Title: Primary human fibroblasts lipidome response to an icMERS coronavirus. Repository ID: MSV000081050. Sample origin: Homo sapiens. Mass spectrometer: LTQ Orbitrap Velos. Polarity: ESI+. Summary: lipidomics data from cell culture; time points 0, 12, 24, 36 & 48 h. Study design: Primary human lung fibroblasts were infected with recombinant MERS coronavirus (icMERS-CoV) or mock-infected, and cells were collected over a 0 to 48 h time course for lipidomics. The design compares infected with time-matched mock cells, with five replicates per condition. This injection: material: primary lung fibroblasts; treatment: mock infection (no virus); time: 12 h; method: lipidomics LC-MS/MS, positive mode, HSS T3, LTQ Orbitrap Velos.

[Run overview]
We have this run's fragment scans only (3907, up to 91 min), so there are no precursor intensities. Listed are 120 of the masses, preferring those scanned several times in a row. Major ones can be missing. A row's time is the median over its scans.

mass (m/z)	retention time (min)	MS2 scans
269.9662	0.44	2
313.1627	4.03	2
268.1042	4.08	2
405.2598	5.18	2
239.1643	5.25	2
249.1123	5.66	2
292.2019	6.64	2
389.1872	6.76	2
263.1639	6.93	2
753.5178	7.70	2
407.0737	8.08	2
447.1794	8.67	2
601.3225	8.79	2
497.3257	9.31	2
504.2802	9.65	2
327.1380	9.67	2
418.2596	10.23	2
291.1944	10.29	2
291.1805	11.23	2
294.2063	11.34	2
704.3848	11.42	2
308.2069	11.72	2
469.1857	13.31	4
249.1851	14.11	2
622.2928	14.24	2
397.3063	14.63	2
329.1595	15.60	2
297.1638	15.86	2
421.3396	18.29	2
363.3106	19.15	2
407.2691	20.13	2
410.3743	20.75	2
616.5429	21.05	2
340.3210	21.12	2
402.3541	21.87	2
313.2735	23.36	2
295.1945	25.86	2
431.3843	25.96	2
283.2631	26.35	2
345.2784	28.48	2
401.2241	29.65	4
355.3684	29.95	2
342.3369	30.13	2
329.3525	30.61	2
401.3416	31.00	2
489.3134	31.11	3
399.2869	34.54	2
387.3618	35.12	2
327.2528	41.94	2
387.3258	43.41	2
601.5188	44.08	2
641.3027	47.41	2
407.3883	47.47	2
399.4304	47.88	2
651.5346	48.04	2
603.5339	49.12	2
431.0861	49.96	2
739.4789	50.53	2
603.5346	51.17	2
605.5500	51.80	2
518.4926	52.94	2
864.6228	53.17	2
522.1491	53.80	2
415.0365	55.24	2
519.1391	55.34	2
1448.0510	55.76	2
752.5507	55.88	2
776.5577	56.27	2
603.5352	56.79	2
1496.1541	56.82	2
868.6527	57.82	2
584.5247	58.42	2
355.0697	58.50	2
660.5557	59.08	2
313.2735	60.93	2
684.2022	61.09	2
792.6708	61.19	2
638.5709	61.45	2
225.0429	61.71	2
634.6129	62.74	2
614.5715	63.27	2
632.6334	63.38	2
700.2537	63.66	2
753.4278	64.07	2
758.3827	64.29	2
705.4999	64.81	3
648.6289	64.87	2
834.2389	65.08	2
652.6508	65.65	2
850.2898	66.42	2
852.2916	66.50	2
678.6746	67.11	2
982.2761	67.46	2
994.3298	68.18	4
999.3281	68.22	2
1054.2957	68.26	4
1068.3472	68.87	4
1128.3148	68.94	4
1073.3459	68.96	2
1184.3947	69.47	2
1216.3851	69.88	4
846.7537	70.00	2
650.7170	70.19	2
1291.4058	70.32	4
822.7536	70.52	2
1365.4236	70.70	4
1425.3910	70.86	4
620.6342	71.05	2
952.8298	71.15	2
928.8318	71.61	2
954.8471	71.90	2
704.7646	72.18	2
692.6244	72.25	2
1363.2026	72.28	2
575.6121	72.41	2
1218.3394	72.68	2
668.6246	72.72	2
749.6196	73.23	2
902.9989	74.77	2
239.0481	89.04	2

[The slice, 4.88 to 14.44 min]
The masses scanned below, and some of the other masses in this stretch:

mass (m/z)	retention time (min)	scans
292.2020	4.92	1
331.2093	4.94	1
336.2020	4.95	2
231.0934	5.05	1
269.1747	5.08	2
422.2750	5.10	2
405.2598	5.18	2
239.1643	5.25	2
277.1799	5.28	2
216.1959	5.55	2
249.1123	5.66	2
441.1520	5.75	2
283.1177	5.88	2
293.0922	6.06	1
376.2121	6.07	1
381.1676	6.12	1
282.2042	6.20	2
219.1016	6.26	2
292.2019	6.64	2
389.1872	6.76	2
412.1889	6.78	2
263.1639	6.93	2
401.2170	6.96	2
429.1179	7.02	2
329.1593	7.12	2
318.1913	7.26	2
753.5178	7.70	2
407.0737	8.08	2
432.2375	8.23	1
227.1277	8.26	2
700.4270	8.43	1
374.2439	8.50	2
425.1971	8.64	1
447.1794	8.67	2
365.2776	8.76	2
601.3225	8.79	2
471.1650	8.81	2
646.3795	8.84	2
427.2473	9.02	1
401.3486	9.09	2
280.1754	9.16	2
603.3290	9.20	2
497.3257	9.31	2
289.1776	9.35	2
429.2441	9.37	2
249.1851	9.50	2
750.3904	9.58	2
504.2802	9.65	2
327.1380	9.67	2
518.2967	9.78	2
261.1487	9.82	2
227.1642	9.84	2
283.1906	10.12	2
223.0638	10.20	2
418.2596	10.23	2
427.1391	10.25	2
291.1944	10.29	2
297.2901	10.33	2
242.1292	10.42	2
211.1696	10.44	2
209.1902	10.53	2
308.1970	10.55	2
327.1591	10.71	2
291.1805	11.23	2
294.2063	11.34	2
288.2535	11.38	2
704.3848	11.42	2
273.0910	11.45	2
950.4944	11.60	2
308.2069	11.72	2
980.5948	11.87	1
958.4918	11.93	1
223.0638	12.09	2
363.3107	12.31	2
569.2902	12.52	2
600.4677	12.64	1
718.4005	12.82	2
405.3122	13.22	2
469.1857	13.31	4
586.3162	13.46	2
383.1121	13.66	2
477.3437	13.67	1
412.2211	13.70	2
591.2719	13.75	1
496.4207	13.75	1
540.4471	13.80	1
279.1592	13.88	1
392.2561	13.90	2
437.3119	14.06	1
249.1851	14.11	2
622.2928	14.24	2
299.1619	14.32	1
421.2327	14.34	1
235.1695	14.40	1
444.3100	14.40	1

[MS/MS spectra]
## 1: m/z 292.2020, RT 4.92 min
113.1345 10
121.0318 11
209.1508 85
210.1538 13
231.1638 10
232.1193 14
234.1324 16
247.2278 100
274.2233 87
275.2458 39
Best ion formula, uncertain: C16H26N3O2+. This scan alone may not settle the call. Some main peaks are unassigned, so the spectrum may be mixed.

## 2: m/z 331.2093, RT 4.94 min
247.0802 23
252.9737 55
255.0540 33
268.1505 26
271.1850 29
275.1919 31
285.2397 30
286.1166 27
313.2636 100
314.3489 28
Best ion formula, uncertain: C15H32NaO6+. Another ion of the same compound would help confirm this. Some main peaks are unassigned, so the spectrum may be mixed.

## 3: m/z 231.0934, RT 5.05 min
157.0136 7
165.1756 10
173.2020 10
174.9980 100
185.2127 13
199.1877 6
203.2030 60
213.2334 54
No confident formula. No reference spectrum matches.

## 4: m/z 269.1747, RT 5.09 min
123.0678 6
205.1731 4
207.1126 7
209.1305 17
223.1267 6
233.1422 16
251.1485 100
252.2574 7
Ion formula C15H25O4+; adduct and structure open. This scan alone may not settle the call. Some main peaks are unassigned, so the spectrum may be mixed.

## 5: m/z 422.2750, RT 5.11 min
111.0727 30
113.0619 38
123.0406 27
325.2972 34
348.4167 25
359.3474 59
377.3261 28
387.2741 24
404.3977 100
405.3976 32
No confident formula. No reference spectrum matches.

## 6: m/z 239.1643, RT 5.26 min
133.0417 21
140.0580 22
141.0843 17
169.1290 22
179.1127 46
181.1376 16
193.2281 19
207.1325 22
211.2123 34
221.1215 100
Ion formula C14H23O3+; adduct and structure open. This scan alone may not settle the call. Some main peaks are unassigned, so the spectrum may be mixed.

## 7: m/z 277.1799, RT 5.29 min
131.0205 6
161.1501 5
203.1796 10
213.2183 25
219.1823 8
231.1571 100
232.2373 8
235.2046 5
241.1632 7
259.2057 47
Ion formula C17H25O3+; adduct and structure open. This scan alone may not settle the call. Some main peaks are unassigned, so the spectrum may be mixed.

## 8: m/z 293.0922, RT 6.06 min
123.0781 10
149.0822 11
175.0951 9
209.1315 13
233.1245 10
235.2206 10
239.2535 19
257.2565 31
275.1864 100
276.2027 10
Low-mass fragments fit 149.0822 C7H9N4+. No confident formula. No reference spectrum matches.

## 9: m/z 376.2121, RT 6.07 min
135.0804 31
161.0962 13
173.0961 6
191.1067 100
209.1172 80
[M+NH4]+, C21H26O5, c1cc(OCC(O)CO)ccc1C(C)(C)c1ccc(OCC2CO2)cc1, Bisphenol A (2,3-dihydroxypropyl) glycidyl ether [level 2].
Peak assignments: 209.1172 C12H17O3+ (*C(C)(C)c1ccc(OCC(O)CO)cc1); 191.1067 C12H15O2+ (*C(C)(C)c1ccc(OCC2CO2)cc1); 173.0961 C12H13O+; 161.0962 C11H13O+; 135.0804 C9H11O+

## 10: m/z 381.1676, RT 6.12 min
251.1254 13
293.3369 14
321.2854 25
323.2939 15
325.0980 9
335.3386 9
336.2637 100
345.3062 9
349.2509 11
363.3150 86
Elutes with scan 9, and the two masses fit one molecule, C21H26O5, as [M+NH4]+ there and [M+Na]+ here. The ion is then C21H26NaO5+.

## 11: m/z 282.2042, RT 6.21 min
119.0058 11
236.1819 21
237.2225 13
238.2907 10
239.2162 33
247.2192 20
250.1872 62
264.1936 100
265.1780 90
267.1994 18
Neutral losses: NH3 to 265.1780, H2O to 264.1936. No confident formula. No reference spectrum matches.

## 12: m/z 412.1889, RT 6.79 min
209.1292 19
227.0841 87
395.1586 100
Ion formula C21H31ClNO5+; adduct and structure open. (p = 0.97). Class: Benzene and substituted derivatives. This scan alone may not settle the call.
Peak assignments: 227.0841 C12H16ClO2+; 209.1292 C10H22ClO2+

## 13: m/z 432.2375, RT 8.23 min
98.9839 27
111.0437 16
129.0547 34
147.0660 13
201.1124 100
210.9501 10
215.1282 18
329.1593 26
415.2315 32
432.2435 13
Low-mass fragments fit 129.0547 C6H9O3+. No confident formula. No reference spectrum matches.

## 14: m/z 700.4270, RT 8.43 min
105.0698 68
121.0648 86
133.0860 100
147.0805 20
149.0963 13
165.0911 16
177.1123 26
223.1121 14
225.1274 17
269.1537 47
C36H62NO12+; most likely C36H58O12 as [M+NH4]+. No structure assigned. This scan alone may not settle the call. (p = 0.89).
Peak assignments: 269.1537 C18H21O2+; 225.1274 C16H17O+; 223.1121 C16H15O+; 177.1123 C8H17O4+; 165.0911 C10H13O2+; 149.0963 C10H13O+; 147.0805 C10H11O+; 133.0860 C6H13O3+; 121.0648 C8H9O+; 105.0698 C8H9+

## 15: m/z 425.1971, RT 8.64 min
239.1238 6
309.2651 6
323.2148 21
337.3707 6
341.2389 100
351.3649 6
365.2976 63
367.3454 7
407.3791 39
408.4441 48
Best ion formula, uncertain: C20H34NaO6S+. Another ion of the same compound would help confirm this. Some main peaks are unassigned, so the spectrum may be mixed.

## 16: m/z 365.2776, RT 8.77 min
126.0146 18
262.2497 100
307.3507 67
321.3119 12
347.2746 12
Tentatively Lauramidopropyl betaine, CCCCCCCCCCCC(=O)NCCC[N+](C)(C)CC(=O)[O-] or a related isomer (C19H38N2O3, [M+Na]+).

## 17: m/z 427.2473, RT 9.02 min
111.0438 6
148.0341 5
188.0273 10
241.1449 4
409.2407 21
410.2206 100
Neutral losses: NH3 to 410.2206. No confident formula. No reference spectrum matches.

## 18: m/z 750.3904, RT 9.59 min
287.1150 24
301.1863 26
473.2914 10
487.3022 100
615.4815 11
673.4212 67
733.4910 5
Ion formula C35H60NO16+; adduct and structure open. This scan alone may not settle the call.

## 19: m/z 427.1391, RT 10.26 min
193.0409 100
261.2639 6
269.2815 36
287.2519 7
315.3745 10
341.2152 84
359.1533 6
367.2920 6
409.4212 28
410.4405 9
Best ion formula, uncertain: C23H23O8+. This scan alone may not settle the call. Some main peaks are unassigned, so the spectrum may be mixed.

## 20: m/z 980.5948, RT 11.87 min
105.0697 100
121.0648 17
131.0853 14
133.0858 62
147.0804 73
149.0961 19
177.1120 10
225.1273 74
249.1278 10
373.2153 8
Low-mass fragments fit 149.0961 C10H13O+, 133.0858 C6H13O3+, 131.0853 C10H11+, 121.0648 C8H9O+, 105.0697 C8H9+. Often a marker: 133.0858 (polyethylene glycol unit); isomers are possible. No confident formula. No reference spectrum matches.

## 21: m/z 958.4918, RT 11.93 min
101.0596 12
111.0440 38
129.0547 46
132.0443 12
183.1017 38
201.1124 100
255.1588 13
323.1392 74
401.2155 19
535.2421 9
Low-mass fragments fit 129.0547 C6H9O3+, 111.0440 C6H7O2+, 101.0596 C5H9O2+. No confident formula. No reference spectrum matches.

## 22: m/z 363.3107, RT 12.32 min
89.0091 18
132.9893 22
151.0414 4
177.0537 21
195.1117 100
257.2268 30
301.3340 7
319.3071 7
Ion formula C20H43O5+; adduct and structure open. This scan alone may not settle the call. Some main peaks are unassigned, so the spectrum may be mixed.

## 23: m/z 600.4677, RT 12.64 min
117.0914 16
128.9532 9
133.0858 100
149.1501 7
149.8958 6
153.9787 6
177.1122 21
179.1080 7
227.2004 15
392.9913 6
Likely Polidocanol, CCCCCCCCCCCCOCCOCCOCCOCCOCCOCCOCCOCCOCCO or a close isomer (C30H62O10, [M+NH4]+). (p = 0.86). Class: Organooxygen compounds.
Peak assignments: 227.2004 C14H27O2+; 177.1122 C8H17O4+; 133.0858 C6H13O3+; 117.0914 C6H13O2+

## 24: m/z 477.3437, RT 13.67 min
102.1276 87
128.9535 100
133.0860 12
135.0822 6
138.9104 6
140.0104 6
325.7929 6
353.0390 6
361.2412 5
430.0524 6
Low-mass fragments fit 133.0860 C6H13O3+, 102.1276 C6H16N+. No confident formula. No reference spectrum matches.

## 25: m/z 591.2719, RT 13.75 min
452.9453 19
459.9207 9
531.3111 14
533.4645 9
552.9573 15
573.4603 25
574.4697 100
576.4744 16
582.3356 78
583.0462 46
Ion formula C36H40NaO6+; adduct and structure open. Another ion of the same compound would help confirm this.

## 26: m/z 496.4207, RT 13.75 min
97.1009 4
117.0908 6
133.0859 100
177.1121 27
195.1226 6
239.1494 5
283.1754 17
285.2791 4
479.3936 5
Tentatively 3,6,9,12,15,18-Hexaoxadotriacontan-1-ol, CCCCCCCCCCCCCCOCCOCCOCCOCCOCCOCCO or a related isomer (C26H54O7, [M+NH4]+). (p = 0.52). Class: Organooxygen compounds.
Peak assignments: 479.3936 C26H55O7+ (NH3 lost); 283.1754 C12H27O7+; 239.1494 C10H23O6+; 195.1226 C8H19O5+; 117.0908 C6H13O2+; 97.1009 C7H13+
Chance of each structure for C26H54O7 [M+NH4]+: 3,6,9,12,15,18-Hexaoxadotriacontan-1-ol, CCCCCCCCCCCCCCOCCOCCOCCOCCOCCOCCO 0.34; other 0.66

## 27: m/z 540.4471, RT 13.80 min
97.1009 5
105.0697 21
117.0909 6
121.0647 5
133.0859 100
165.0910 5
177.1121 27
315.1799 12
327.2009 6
Low-mass fragments fit 133.0859 C6H13O3+, 121.0647 C8H9O+, 117.0909 C6H13O2+, 105.0697 C8H9+. Often a marker: 133.0859 (polyethylene glycol unit); isomers are possible. No confident formula. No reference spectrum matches.

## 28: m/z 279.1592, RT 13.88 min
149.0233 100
Tentatively Dibutyl phthalate, CCCCOC(=O)c1ccccc1C(=O)OCCCC or a related isomer (C16H22O4, [M+H]+). (p = 0.52). Class: Benzene and substituted derivatives.
Peak assignments: 149.0233 C8H5O3+

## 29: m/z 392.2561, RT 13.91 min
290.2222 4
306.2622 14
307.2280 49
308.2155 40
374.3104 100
Best ion formula, uncertain: C21H34N3O4+. This scan alone may not settle the call. Some main peaks are unassigned, so the spectrum may be mixed.

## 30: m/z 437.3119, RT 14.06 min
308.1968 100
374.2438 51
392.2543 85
Best ion formula, uncertain: C23H41N4O4+. (p = 0.54).
Peak assignments: 392.2543 C21H34N3O4+ (C2H7N lost); 374.2438 C21H32N3O3+; 308.1968 C16H26N3O3+

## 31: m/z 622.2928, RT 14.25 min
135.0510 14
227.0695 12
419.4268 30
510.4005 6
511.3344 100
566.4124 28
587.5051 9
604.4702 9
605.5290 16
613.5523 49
Ion formula C36H45ClNO6+; adduct and structure open. This scan alone may not settle the call. Some main peaks are unassigned, so the spectrum may be mixed.

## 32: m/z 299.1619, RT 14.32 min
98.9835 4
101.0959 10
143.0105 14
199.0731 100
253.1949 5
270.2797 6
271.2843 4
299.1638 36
[M+H]+ of C12H27O6P; best candidate, uncertain: Bis(2-butoxyethyl) hydrogen phosphate, CCCCOCCOP(=O)(O)OCCOCCCC. (p = 0.52). Class: Organic phosphoric acids and derivatives.
Peak assignments: 299.1638 C12H28O6P+ (precursor); 199.0731 C6H16O5P+; 143.0105 C2H8O5P+; 101.0959 C6H13O+; 98.9835 H4O4P+
Chance of each structure for C12H27O6P [M+H]+: Bis(2-butoxyethyl) hydrogen phosphate, CCCCOCCOP(=O)(O)OCCOCCCC 0.52; bis(1-butoxyethyl) hydrogen phosphate, CCCCOC(C)OP(=O)(O)OC(C)OCCCC 0.03; other 0.45

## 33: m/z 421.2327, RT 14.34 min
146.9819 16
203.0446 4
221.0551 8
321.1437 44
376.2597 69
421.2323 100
Ion formula C18H39NaO7P+; adduct and structure open.

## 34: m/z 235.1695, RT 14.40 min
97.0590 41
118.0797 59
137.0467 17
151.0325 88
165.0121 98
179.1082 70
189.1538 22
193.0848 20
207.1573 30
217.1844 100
Best ion formula, uncertain: C15H23O2+. This scan alone may not settle the call. Some main peaks are unassigned, so the spectrum may be mixed.

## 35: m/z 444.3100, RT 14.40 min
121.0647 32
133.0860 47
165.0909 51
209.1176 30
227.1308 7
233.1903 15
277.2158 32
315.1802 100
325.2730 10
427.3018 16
Low-mass fragments fit 133.0860 C6H13O3+, 121.0647 C8H9O+. Often a marker: 133.0860 (polyethylene glycol unit); isomers are possible. No confident formula. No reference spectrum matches.

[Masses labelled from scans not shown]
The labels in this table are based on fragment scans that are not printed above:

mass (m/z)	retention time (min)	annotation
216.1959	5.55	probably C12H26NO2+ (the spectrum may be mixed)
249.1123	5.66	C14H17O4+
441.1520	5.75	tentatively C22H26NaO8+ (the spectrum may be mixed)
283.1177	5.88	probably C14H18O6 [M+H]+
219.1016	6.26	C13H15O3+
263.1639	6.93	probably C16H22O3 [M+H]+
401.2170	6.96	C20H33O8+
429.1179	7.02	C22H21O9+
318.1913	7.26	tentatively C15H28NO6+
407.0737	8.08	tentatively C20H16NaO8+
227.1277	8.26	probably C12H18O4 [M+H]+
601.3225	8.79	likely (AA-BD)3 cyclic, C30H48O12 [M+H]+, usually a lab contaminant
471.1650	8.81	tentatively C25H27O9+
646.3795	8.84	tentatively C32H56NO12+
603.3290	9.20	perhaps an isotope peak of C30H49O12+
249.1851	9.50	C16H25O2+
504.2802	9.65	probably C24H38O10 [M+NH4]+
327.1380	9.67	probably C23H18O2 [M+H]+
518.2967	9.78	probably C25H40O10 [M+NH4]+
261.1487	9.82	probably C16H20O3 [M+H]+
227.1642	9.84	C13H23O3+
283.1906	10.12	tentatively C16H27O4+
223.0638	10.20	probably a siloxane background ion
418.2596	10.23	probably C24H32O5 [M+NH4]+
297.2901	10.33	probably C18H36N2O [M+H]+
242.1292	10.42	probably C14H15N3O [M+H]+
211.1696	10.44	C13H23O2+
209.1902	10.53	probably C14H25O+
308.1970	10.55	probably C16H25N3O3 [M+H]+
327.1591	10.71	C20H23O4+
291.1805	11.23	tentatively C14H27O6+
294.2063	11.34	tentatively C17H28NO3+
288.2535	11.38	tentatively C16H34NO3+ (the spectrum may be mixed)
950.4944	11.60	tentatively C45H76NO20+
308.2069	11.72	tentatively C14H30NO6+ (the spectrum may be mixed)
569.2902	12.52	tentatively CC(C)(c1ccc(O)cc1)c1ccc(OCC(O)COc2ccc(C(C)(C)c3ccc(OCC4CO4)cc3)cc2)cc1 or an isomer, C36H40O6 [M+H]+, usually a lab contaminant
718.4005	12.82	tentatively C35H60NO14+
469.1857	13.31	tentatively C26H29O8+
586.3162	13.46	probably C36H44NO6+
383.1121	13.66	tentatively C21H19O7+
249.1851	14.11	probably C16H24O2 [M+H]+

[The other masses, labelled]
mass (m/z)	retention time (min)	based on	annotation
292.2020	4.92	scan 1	tentatively C16H26N3O2+ (the spectrum may be mixed)
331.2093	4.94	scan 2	tentatively C15H32NaO6+ (the spectrum may be mixed)
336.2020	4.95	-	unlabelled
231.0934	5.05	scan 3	unlabelled
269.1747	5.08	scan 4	probably C15H25O4+ (the spectrum may be mixed)
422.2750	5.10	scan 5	unlabelled
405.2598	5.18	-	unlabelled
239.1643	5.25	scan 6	probably C14H23O3+ (the spectrum may be mixed)
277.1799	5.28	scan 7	probably C17H25O3+ (the spectrum may be mixed)
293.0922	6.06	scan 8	unlabelled
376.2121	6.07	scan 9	putatively Bisphenol A (2,3-dihydroxypropyl) glycidyl ether, C21H26O5 [M+NH4]+, usually a lab contaminant
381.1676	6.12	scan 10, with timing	probably [M+Na]+ of the molecule that gives 376.2121 (C21H26O5), usually a lab contaminant
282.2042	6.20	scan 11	unlabelled
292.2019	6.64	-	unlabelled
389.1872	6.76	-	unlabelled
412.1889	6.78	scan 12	probably C21H31ClNO5+
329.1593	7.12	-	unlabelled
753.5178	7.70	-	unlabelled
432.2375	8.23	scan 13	unlabelled
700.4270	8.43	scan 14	probably C36H58O12 [M+NH4]+
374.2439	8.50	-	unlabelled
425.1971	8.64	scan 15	tentatively C20H34NaO6S+ (the spectrum may be mixed)
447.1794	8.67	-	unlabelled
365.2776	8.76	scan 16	tentatively Lauramidopropyl betaine or an isomer, C19H38N2O3 [M+Na]+, usually a lab contaminant
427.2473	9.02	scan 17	unlabelled
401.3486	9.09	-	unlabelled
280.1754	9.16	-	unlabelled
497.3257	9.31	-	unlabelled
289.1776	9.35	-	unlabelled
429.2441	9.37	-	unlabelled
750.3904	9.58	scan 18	probably C35H60NO16+
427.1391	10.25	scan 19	tentatively C23H23O8+ (the spectrum may be mixed)
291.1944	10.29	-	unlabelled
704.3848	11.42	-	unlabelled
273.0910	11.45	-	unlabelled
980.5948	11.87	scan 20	unlabelled
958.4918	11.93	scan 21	unlabelled
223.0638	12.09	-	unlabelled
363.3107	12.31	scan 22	probably C20H43O5+ (the spectrum may be mixed)
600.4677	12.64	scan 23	likely Polidocanol or an isomer, C30H62O10 [M+NH4]+, usually a lab contaminant
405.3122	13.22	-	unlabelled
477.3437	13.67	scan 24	unlabelled
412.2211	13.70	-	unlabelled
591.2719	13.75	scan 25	probably C36H40NaO6+
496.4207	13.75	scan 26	tentatively 3,6,9,12,15,18-Hexaoxadotriacontan-1-ol or an isomer, C26H54O7 [M+NH4]+, usually a lab contaminant
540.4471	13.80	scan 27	unlabelled
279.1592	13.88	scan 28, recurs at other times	tentatively Dibutyl phthalate or an isomer, C16H22O4 [M+H]+, usually a lab contaminant (perhaps background, or a peak's tail)
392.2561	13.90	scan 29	tentatively C21H34N3O4+ (the spectrum may be mixed)
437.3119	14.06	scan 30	tentatively C23H41N4O4+
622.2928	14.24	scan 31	probably C36H45ClNO6+ (the spectrum may be mixed)
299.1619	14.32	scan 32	tentatively Bis(2-butoxyethyl) hydrogen phosphate, C12H27O6P [M+H]+, usually a lab contaminant
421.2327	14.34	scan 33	probably C18H39NaO7P+
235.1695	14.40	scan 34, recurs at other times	tentatively C15H23O2+ (the spectrum may be mixed) (perhaps background, or a peak's tail)
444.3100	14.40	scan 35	unlabelled

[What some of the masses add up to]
- At 6.07 min, 2 masses probably come from one molecule, putatively Bisphenol A (2,3-dihydroxypropyl) glycidyl ether (C21H26O5), usually a lab contaminant: 376.2121 [M+NH4]+ and 381.1676 [M+Na]+.